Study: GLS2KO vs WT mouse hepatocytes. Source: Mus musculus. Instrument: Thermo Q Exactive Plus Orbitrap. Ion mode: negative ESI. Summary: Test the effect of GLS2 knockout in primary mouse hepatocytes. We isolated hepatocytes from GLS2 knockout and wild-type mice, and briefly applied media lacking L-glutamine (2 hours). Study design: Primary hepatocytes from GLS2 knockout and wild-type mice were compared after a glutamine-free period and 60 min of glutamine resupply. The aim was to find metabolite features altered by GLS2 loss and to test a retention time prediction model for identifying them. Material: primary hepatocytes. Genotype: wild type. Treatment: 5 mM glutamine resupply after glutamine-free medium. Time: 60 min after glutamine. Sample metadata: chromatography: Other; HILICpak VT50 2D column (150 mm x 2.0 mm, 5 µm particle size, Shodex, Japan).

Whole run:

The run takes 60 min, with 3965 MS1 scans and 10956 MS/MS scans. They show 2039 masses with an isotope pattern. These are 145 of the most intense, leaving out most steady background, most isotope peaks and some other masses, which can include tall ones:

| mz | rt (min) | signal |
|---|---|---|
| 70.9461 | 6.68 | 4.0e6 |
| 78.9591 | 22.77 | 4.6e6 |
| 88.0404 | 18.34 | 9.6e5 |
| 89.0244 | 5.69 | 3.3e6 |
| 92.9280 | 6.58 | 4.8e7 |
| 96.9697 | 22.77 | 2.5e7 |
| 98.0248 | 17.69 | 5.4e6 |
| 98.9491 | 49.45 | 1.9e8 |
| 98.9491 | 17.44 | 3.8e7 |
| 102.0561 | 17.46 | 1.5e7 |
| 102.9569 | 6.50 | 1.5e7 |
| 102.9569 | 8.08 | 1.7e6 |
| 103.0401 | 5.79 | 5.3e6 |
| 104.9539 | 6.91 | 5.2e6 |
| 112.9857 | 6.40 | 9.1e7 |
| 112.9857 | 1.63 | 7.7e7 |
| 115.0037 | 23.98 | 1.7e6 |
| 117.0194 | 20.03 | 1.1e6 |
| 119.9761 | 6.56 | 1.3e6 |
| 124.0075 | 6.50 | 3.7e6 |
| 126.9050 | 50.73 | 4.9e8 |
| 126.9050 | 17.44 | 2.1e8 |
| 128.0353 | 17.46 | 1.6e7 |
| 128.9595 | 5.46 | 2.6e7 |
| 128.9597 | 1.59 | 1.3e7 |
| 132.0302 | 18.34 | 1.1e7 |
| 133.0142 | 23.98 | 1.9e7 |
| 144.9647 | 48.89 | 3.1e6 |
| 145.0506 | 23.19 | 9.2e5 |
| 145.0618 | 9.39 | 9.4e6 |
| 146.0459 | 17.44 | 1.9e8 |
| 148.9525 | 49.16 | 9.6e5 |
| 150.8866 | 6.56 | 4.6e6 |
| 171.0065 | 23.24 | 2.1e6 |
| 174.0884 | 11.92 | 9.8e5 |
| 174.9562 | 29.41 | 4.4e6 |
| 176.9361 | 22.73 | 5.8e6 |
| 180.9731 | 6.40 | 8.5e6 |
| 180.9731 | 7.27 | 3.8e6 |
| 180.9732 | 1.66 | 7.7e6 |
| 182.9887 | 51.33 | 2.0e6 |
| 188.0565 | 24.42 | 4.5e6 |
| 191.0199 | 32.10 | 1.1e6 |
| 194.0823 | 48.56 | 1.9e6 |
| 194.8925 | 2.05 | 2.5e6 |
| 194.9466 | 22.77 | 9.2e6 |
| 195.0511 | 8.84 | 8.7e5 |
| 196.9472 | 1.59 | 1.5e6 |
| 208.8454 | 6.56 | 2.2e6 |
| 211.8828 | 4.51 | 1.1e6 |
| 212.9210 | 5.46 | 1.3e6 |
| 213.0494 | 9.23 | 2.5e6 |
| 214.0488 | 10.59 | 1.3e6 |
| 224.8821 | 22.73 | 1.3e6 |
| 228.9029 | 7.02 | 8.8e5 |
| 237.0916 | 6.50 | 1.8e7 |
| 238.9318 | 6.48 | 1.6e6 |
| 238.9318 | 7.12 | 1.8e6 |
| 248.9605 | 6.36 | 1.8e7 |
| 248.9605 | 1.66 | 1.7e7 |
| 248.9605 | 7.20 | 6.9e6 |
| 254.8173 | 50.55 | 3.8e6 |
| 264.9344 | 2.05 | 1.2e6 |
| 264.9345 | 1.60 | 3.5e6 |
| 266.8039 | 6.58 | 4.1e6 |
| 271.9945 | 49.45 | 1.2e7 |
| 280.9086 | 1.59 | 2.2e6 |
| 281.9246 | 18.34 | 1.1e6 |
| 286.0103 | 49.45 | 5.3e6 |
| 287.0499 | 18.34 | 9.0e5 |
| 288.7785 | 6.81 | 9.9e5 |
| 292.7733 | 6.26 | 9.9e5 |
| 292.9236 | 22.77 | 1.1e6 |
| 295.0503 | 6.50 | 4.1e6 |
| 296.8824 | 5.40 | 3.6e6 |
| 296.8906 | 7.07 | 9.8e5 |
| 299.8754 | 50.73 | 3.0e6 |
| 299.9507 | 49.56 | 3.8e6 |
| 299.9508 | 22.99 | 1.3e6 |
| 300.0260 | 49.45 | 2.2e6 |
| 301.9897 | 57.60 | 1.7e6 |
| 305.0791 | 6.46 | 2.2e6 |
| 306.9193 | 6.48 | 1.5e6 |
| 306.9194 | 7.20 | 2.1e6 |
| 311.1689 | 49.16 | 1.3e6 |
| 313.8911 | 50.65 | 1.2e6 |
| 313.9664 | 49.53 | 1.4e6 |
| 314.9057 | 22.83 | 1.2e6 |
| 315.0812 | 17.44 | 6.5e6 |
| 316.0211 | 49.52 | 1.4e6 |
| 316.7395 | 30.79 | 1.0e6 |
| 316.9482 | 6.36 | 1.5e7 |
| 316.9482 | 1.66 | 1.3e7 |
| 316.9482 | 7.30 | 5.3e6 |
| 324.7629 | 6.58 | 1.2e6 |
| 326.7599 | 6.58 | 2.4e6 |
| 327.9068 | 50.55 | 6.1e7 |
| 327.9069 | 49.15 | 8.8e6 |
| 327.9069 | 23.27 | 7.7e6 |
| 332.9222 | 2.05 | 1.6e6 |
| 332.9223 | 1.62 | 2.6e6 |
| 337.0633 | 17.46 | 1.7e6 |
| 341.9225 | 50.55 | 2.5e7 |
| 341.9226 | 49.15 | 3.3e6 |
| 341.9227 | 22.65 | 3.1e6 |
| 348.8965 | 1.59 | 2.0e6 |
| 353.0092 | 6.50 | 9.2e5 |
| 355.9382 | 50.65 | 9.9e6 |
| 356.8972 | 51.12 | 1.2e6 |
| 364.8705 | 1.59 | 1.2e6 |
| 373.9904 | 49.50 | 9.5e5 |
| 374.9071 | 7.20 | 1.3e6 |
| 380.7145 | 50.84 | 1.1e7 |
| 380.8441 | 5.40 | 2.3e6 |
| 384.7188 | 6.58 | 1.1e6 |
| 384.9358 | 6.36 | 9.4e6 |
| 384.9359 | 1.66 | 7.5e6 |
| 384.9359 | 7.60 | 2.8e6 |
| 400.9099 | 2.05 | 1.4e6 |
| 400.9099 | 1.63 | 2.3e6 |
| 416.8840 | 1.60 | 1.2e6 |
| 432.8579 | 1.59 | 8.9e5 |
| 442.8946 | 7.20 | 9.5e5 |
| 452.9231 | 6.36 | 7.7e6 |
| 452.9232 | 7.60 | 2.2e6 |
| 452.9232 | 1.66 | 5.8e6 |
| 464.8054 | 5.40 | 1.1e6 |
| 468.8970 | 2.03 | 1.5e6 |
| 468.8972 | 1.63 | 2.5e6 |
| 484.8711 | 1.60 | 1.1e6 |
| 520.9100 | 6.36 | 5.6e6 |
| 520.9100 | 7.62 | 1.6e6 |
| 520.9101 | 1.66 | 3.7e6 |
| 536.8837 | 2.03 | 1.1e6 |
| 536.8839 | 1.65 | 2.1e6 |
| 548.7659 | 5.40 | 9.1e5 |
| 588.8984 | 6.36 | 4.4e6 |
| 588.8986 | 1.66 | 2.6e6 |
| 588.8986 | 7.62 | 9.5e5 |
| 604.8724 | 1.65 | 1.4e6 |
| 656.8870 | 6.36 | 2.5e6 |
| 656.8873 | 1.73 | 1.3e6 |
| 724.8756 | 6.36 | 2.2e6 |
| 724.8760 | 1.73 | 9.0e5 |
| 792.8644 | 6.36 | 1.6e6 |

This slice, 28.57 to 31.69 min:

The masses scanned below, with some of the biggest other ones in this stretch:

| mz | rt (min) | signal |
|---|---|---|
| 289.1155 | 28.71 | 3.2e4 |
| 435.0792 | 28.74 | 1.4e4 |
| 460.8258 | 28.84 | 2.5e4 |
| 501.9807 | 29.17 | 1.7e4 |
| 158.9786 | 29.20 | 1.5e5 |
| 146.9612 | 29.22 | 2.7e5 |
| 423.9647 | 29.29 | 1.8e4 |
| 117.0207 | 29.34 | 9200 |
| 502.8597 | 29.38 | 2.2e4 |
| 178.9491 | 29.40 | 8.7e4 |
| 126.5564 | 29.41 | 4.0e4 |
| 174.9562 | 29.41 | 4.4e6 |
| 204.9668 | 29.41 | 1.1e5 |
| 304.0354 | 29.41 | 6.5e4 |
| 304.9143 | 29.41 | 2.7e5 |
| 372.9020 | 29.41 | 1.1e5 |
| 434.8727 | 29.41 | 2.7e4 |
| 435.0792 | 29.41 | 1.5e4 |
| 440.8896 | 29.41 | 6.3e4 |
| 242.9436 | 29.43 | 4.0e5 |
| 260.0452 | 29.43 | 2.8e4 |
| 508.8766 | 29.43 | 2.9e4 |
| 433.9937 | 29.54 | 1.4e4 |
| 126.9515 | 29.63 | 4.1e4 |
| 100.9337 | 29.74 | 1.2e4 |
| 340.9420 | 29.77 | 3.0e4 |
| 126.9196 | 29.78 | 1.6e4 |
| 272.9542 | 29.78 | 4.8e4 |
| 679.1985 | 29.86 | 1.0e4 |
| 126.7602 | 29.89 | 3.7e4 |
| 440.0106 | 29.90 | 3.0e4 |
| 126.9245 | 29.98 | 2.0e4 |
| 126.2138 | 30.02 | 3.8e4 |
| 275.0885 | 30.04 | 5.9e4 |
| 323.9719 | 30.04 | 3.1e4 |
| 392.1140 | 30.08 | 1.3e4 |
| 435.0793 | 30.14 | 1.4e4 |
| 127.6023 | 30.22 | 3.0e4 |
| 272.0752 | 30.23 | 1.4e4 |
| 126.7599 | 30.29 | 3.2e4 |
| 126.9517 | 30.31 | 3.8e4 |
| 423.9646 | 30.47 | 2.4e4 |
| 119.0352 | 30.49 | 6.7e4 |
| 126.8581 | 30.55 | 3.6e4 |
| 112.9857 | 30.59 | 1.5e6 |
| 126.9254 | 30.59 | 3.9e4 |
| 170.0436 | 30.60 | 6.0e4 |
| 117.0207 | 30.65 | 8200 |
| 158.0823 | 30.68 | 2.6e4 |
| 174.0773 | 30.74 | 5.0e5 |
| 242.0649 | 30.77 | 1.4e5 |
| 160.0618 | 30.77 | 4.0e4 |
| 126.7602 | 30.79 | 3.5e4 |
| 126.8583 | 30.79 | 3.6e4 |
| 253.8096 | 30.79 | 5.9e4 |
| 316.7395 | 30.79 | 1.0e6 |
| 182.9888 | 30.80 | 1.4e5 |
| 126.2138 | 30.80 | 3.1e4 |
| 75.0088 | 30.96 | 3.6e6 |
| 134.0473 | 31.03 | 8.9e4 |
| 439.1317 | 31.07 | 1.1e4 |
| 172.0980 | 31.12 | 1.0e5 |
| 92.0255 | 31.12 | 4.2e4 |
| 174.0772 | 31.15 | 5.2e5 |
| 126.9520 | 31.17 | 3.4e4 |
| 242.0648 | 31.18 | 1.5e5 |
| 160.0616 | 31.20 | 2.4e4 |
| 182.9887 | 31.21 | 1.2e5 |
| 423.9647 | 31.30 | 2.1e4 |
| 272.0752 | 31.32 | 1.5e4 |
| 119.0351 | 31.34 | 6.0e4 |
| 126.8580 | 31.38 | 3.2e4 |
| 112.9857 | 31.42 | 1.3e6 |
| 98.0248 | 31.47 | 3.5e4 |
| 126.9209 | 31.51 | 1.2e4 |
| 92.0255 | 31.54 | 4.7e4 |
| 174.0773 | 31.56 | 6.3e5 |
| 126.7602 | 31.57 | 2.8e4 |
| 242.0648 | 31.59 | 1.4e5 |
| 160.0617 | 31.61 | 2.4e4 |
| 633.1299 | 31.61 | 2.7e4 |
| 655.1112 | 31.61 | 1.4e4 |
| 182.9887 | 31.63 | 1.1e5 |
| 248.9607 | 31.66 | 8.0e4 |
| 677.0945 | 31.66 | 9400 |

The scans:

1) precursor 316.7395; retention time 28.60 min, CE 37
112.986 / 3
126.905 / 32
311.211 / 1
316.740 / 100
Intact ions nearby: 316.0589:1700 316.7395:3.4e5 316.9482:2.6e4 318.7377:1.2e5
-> Likely inorganic or metal-containing ion. A better scan would help confirm this.

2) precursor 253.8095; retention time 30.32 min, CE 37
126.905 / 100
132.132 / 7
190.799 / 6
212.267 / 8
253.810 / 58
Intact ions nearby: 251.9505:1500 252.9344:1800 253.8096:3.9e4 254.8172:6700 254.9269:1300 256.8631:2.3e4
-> Likely inorganic or metal-containing ion.

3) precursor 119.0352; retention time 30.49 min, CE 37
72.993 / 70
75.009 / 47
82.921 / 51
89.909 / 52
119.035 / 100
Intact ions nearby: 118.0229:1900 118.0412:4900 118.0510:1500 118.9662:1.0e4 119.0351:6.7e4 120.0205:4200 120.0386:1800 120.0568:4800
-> The ion is C4H7O4-.
Peak formulas, by exact mass: 72.993 = C2HO3- loss of C2H6O; 75.009 = C2H3O3- loss of C2H4O; 119.035 = C4H7O4- precursor

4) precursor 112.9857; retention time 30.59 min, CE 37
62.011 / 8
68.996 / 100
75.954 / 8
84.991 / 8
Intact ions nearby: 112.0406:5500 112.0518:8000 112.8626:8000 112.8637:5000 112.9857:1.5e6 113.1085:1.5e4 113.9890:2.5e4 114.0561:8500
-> C2F3O2-; most likely C2HF3O2 as [M-H]-. No structure assigned.
Peak formulas, by exact mass: 68.996 = CF3- loss of CO2; 84.991 = CF3O- loss of CO
Chance of each structure for C2HF3O2 [M-H]-: Trifluoroacetic acid, O=C(O)C(F)(F)F (0.49); 2,2-difluoro-2-hydroxyacetyl fluoride, O=C(F)C(O)(F)F (0.19); fluoro 2,2-difluoroacetate, O=C(OF)C(F)F (0.03); none of these (0.29)

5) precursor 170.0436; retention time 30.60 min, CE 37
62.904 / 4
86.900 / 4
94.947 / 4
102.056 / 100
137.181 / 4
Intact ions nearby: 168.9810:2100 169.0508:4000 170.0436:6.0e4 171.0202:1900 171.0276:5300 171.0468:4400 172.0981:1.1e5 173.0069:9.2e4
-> The ion is C5H9NNaO4-. This ion alone may not settle the call.
Peak formulas, by exact mass: 102.056 = C4H8NO2- loss of CHNaO2

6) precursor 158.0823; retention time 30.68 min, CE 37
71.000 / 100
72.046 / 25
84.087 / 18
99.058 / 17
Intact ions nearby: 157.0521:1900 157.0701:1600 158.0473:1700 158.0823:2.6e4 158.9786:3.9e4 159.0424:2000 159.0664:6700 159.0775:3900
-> Best ion formula, uncertain: C7H12NO3-. Much of the strong signal is not assigned to this ion.

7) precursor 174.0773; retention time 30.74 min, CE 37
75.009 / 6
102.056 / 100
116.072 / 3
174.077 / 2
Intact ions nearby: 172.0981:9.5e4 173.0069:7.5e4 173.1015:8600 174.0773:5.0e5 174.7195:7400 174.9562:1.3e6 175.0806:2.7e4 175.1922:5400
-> C7H12NO4-; most likely C7H13NO4 as [M-H]-. No structure assigned.
Peak formulas, by exact mass: 75.009 = C2H3O3- loss of C5H9NO; 102.056 = C4H8NO2- loss of C3H4O2; 174.077 = C7H12NO4- precursor

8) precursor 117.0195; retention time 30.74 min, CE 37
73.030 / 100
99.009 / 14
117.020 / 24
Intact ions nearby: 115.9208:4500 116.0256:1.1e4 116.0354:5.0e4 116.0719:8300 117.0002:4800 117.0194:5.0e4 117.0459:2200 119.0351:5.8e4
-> C4H5O4-; most likely C4H6O4 as [M-H]-. No structure assigned.
Peak formulas, by exact mass: 73.030 = C3H5O2- loss of CO2; 99.009 = C4H3O3- loss of H2O; 117.020 = C4H5O4- precursor
Chance of each structure for C4H6O4 [M-H]-: Succinic acid, O=C(O)CCC(=O)O (0.36); none of these (0.64)

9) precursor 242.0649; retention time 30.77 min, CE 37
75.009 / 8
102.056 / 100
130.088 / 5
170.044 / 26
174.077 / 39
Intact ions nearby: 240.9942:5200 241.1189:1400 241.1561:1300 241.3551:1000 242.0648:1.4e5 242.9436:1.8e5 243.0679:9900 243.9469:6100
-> C8H13NNaO6-; most likely C7H13NO4 as [M-H+HCOONa]-. No structure assigned. This ion alone may not settle the call.
Peak formulas, by exact mass: 75.009 = C2H3O3-; 102.056 = C4H8NO2-; 130.088 = C6H12NO2-; 170.044 = C5H9NNaO4- loss of C3H4O2; 174.077 = C7H12NO4- loss of CHNaO2

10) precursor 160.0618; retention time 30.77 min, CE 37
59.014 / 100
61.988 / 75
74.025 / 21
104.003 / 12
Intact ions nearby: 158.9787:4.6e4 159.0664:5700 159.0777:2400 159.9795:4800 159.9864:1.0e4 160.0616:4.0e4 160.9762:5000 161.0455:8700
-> The ion is C6H10NO4-.
Peak formulas, by exact mass: 59.014 = C2H3O2-; 74.025 = C2H4NO2- loss of C4H6O2

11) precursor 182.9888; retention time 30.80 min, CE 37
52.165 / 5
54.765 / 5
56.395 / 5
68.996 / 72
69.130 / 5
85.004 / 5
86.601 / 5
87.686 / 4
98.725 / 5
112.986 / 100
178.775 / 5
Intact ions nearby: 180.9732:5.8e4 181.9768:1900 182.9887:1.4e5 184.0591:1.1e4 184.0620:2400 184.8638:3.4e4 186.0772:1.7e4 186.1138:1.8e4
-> The ion is C3HF6O2-.
Peak formulas, by exact mass: 68.996 = CF3-; 112.986 = C2F3O2- loss of CHF3

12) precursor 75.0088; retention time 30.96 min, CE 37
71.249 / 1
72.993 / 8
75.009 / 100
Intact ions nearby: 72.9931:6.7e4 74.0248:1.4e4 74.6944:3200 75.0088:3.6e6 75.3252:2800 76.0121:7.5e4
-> The ion is C2H3O3-. Possibly formed in the source.

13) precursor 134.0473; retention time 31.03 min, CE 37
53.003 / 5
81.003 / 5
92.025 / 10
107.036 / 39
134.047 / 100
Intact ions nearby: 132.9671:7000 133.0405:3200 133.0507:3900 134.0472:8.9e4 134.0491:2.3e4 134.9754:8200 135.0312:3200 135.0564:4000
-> C5H4N5-; most likely C5H5N5 as [M-H]-. No structure assigned.
Peak formulas, by exact mass: 92.025 = C4H2N3- loss of CH2N2; 107.036 = C4H3N4- loss of HCN; 134.047 = C5H4N5- precursor
Chance of each structure for C5H5N5 [M-H]-: Adenine, Nc1nc[nH]c2ncnc1-2 (0.32); 1H-Pyrazolo[3,4-d]pyrimidin-4-amine, Nc1ncnc2[nH]ncc12 (0.07); none of these (0.61)

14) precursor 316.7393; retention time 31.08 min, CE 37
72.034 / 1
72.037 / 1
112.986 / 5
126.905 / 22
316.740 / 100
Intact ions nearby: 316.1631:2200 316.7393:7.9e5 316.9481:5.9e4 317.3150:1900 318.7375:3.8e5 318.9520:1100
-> Likely inorganic or metal-containing ion.

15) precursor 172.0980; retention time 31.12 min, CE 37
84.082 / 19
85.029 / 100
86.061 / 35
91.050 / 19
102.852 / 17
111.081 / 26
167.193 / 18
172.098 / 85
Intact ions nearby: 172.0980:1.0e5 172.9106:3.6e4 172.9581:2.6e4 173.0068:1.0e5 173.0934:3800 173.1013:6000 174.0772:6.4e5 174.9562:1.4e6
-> The ion is C8H14NO3-.
Peak formulas, by exact mass: 84.082 = C5H10N- loss of C3H4O3; 85.029 = C4H5O2- loss of C4H9NO; 86.061 = C4H8NO- loss of C4H6O2; 111.081 = C7H11O- loss of CH3NO2; 172.098 = C8H14NO3- precursor

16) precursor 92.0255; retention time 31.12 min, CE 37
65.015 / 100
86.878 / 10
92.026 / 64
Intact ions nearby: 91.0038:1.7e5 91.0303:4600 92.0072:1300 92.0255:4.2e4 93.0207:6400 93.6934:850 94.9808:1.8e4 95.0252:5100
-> Best ion formula, uncertain: C4H2N3-. Possibly formed in the source.
Peak formulas, by exact mass: 65.015 = C3HN2- loss of HCN; 92.026 = C4H2N3- precursor

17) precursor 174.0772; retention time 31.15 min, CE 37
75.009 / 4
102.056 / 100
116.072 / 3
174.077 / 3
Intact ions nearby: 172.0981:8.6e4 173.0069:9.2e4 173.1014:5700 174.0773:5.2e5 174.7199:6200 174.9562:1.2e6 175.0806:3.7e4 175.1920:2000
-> C7H12NO4-; most likely C7H13NO4 as [M-H]-. No structure assigned. Likely class: Carboxylic acids and derivatives.
Peak formulas, by exact mass: 75.009 = C2H3O3- loss of C5H9NO; 102.056 = C4H8NO2- loss of C3H4O2; 174.077 = C7H12NO4- precursor

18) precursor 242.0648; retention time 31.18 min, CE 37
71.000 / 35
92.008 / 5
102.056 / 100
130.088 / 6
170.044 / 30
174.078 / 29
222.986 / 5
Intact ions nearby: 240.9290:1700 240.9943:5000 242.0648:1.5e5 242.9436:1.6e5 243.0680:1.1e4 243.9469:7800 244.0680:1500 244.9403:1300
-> C8H13NNaO6-; most likely C7H13NO4 as [M-H+HCOONa]-. No structure assigned. This ion alone may not settle the call.
Peak formulas, by exact mass: 102.056 = C4H8NO2-; 130.088 = C6H12NO2-; 170.044 = C5H9NNaO4- loss of C3H4O2; 174.078 = C7H12NO4- loss of CHNaO2

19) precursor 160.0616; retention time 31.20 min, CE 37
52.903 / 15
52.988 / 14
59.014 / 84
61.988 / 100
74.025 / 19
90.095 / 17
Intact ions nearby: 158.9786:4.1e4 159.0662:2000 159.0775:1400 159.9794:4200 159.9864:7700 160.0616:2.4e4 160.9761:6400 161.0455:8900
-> The ion is C6H10NO4-.
Peak formulas, by exact mass: 59.014 = C2H3O2-; 74.025 = C2H4NO2- loss of C4H6O2

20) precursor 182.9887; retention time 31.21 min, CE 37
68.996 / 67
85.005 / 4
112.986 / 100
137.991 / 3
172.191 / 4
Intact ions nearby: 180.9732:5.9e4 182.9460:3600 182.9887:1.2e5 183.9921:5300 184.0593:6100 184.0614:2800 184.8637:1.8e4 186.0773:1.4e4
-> The ion is C3HF6O2-.
Peak formulas, by exact mass: 68.996 = CF3-; 112.986 = C2F3O2- loss of CHF3

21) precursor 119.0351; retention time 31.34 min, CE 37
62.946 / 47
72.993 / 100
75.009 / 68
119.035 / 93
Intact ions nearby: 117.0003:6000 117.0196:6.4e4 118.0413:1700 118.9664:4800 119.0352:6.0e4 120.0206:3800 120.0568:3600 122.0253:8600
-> The ion is C4H7O4-.
Peak formulas, by exact mass: 72.993 = C2HO3- loss of C2H6O; 75.009 = C2H3O3- loss of C2H4O; 119.035 = C4H7O4- precursor

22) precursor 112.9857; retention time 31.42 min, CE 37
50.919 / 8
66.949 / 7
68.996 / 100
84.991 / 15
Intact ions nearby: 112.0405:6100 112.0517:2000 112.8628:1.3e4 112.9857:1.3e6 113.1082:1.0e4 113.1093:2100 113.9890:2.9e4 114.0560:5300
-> C2F3O2-; most likely C2HF3O2 as [M-H]-. No structure assigned.
Peak formulas, by exact mass: 68.996 = CF3- loss of CO2; 84.991 = CF3O- loss of CO
Chance of each structure for C2HF3O2 [M-H]-: Trifluoroacetic acid, O=C(O)C(F)(F)F (0.41); 2,2-difluoro-2-hydroxyacetyl fluoride, O=C(F)C(O)(F)F (0.22); none of these (0.37)

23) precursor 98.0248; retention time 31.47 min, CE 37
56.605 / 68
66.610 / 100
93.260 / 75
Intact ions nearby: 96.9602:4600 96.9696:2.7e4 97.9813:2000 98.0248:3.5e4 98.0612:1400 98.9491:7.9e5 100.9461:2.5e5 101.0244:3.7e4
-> The ion is C4H4NO2-. This ion alone may not settle the call. Much of the strong signal is not assigned to this ion.

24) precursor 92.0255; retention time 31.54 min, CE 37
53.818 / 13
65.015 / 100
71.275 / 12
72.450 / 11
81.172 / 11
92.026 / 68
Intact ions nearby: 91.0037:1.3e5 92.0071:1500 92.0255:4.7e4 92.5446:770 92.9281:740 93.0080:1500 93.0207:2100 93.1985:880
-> The ion is C4H2N3-. Possibly formed in the source.
Peak formulas, by exact mass: 65.015 = C3HN2- loss of HCN; 92.026 = C4H2N3- precursor

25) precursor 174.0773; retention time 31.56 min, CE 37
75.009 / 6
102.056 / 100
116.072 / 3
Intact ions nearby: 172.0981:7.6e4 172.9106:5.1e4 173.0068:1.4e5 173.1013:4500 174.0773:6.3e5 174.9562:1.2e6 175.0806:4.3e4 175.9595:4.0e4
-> C7H12NO4-; most likely C7H13NO4 as [M-H]-. No structure assigned.
Peak formulas, by exact mass: 75.009 = C2H3O3- loss of C5H9NO; 102.056 = C4H8NO2- loss of C3H4O2

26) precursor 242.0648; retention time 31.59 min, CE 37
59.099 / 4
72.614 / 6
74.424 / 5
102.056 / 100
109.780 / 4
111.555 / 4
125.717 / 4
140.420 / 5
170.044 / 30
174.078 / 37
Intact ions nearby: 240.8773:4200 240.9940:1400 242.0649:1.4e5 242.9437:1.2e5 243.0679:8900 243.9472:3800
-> C8H13NNaO6-; most likely C7H13NO4 as [M-H+HCOONa]-. No structure assigned. This ion alone may not settle the call.
Peak formulas, by exact mass: 102.056 = C4H8NO2-; 170.044 = C5H9NNaO4- loss of C3H4O2; 174.078 = C7H12NO4- loss of CHNaO2

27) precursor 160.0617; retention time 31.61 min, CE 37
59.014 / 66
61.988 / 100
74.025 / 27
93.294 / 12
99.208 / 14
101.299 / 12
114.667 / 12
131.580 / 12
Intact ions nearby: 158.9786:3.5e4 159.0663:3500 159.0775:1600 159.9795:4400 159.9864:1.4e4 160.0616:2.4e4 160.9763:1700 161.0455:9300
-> The ion is C6H10NO4-.
Peak formulas, by exact mass: 59.014 = C2H3O2-; 74.025 = C2H4NO2- loss of C4H6O2

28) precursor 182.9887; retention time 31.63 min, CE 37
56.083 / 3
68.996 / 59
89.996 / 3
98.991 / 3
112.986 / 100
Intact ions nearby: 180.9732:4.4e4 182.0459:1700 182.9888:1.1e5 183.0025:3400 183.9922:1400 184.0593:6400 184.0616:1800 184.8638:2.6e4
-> The ion is C3HF6O2-.
Peak formulas, by exact mass: 68.996 = CF3-; 112.986 = C2F3O2- loss of CHF3

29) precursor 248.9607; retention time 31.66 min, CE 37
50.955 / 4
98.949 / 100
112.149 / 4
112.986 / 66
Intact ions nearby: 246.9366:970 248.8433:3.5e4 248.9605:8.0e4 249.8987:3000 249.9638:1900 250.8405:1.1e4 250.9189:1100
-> Likely inorganic or metal-containing ion.

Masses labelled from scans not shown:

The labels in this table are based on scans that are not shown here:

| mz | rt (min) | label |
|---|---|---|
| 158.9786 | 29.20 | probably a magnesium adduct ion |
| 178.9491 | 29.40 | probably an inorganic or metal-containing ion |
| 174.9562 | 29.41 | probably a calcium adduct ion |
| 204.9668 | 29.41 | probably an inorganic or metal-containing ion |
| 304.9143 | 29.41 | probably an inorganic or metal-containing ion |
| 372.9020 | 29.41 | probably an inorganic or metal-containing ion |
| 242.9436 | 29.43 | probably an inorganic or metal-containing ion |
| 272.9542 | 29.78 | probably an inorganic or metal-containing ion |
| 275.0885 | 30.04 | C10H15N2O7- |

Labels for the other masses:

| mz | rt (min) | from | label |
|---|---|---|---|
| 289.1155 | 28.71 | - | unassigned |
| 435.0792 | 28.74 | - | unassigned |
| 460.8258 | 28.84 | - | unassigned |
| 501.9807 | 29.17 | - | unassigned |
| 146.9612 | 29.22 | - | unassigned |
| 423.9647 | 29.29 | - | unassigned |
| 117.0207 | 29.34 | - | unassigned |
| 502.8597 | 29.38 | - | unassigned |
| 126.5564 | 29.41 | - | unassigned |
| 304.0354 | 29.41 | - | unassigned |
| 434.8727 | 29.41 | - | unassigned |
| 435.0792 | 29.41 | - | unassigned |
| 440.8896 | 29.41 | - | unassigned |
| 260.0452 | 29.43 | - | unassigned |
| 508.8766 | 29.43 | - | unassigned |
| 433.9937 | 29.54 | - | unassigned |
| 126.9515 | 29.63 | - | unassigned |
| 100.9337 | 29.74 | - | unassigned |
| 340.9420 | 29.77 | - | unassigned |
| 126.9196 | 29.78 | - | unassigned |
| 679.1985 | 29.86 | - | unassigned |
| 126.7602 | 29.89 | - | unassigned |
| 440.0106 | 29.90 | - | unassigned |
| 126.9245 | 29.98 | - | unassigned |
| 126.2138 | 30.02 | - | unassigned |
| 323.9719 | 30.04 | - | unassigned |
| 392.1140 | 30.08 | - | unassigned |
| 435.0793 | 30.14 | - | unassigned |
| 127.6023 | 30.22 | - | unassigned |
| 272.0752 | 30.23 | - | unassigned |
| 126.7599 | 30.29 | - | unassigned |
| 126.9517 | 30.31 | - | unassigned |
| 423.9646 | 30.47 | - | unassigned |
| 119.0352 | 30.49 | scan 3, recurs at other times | C4H7O4- (perhaps background, or a peak's tail) |
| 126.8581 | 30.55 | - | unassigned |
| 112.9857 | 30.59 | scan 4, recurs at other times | probably C2HF3O2 [M-H]- (perhaps background, or a peak's tail) |
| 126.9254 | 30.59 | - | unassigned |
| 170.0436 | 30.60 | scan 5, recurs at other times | probably C5H9NNaO4- (perhaps background, or a peak's tail) |
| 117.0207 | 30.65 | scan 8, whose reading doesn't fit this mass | unassigned |
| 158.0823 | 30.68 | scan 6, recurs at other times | tentatively C7H12NO3- (the spectrum may be mixed) (perhaps background, or a peak's tail) |
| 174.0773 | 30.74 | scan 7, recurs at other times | probably C7H13NO4 [M-H]- (perhaps background, or a peak's tail) |
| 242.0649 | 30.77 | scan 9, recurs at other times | probably C7H13NO4 [M-H+HCOONa]- (perhaps background, or a peak's tail) |
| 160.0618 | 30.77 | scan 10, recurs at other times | C6H10NO4- (perhaps background, or a peak's tail) |
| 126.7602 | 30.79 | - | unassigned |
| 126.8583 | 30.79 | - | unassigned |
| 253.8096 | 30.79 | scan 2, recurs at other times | probably an inorganic or metal-containing ion (perhaps background, or a peak's tail) |
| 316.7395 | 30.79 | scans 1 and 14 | probably an inorganic or metal-containing ion |
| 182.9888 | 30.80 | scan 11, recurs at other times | C3HF6O2- (perhaps background, or a peak's tail) |
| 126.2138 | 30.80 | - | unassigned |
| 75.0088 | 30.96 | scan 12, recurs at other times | probably C2H3O3- (perhaps background, or a peak's tail) |
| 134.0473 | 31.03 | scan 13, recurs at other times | probably C5H5N5 [M-H]- (perhaps background, or a peak's tail) |
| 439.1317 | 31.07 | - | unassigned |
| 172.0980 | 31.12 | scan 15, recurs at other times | C8H14NO3- (perhaps background, or a peak's tail) |
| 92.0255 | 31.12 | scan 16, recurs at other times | tentatively C4H2N3- (perhaps background, or a peak's tail) |
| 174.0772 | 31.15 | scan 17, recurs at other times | probably C7H13NO4 [M-H]- (perhaps background, or a peak's tail) |
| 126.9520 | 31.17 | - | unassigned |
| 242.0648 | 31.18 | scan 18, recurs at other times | probably C7H13NO4 [M-H+HCOONa]- (perhaps background, or a peak's tail) |
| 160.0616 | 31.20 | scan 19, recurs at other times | C6H10NO4- (perhaps background, or a peak's tail) |
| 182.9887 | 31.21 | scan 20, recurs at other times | C3HF6O2- (perhaps background, or a peak's tail) |
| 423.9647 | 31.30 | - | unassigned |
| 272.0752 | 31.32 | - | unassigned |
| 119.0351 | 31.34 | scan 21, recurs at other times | C4H7O4- (perhaps background, or a peak's tail) |
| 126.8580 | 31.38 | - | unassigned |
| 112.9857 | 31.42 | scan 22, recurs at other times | probably C2HF3O2 [M-H]- (perhaps background, or a peak's tail) |
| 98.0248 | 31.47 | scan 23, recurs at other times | probably C4H4NO2- (the spectrum may be mixed) (perhaps background, or a peak's tail) |
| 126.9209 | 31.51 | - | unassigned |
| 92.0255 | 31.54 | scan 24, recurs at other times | probably C4H2N3- (perhaps background, or a peak's tail) |
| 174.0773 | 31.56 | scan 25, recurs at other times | probably C7H13NO4 [M-H]- (perhaps background, or a peak's tail) |
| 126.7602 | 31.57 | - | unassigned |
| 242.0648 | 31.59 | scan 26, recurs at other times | probably C7H13NO4 [M-H+HCOONa]- (perhaps background, or a peak's tail) |
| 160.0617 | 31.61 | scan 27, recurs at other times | C6H10NO4- (perhaps background, or a peak's tail) |
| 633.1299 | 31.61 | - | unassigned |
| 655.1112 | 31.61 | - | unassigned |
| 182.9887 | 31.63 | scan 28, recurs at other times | C3HF6O2- (perhaps background, or a peak's tail) |
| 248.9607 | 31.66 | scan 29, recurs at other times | probably an inorganic or metal-containing ion (perhaps background, or a peak's tail) |
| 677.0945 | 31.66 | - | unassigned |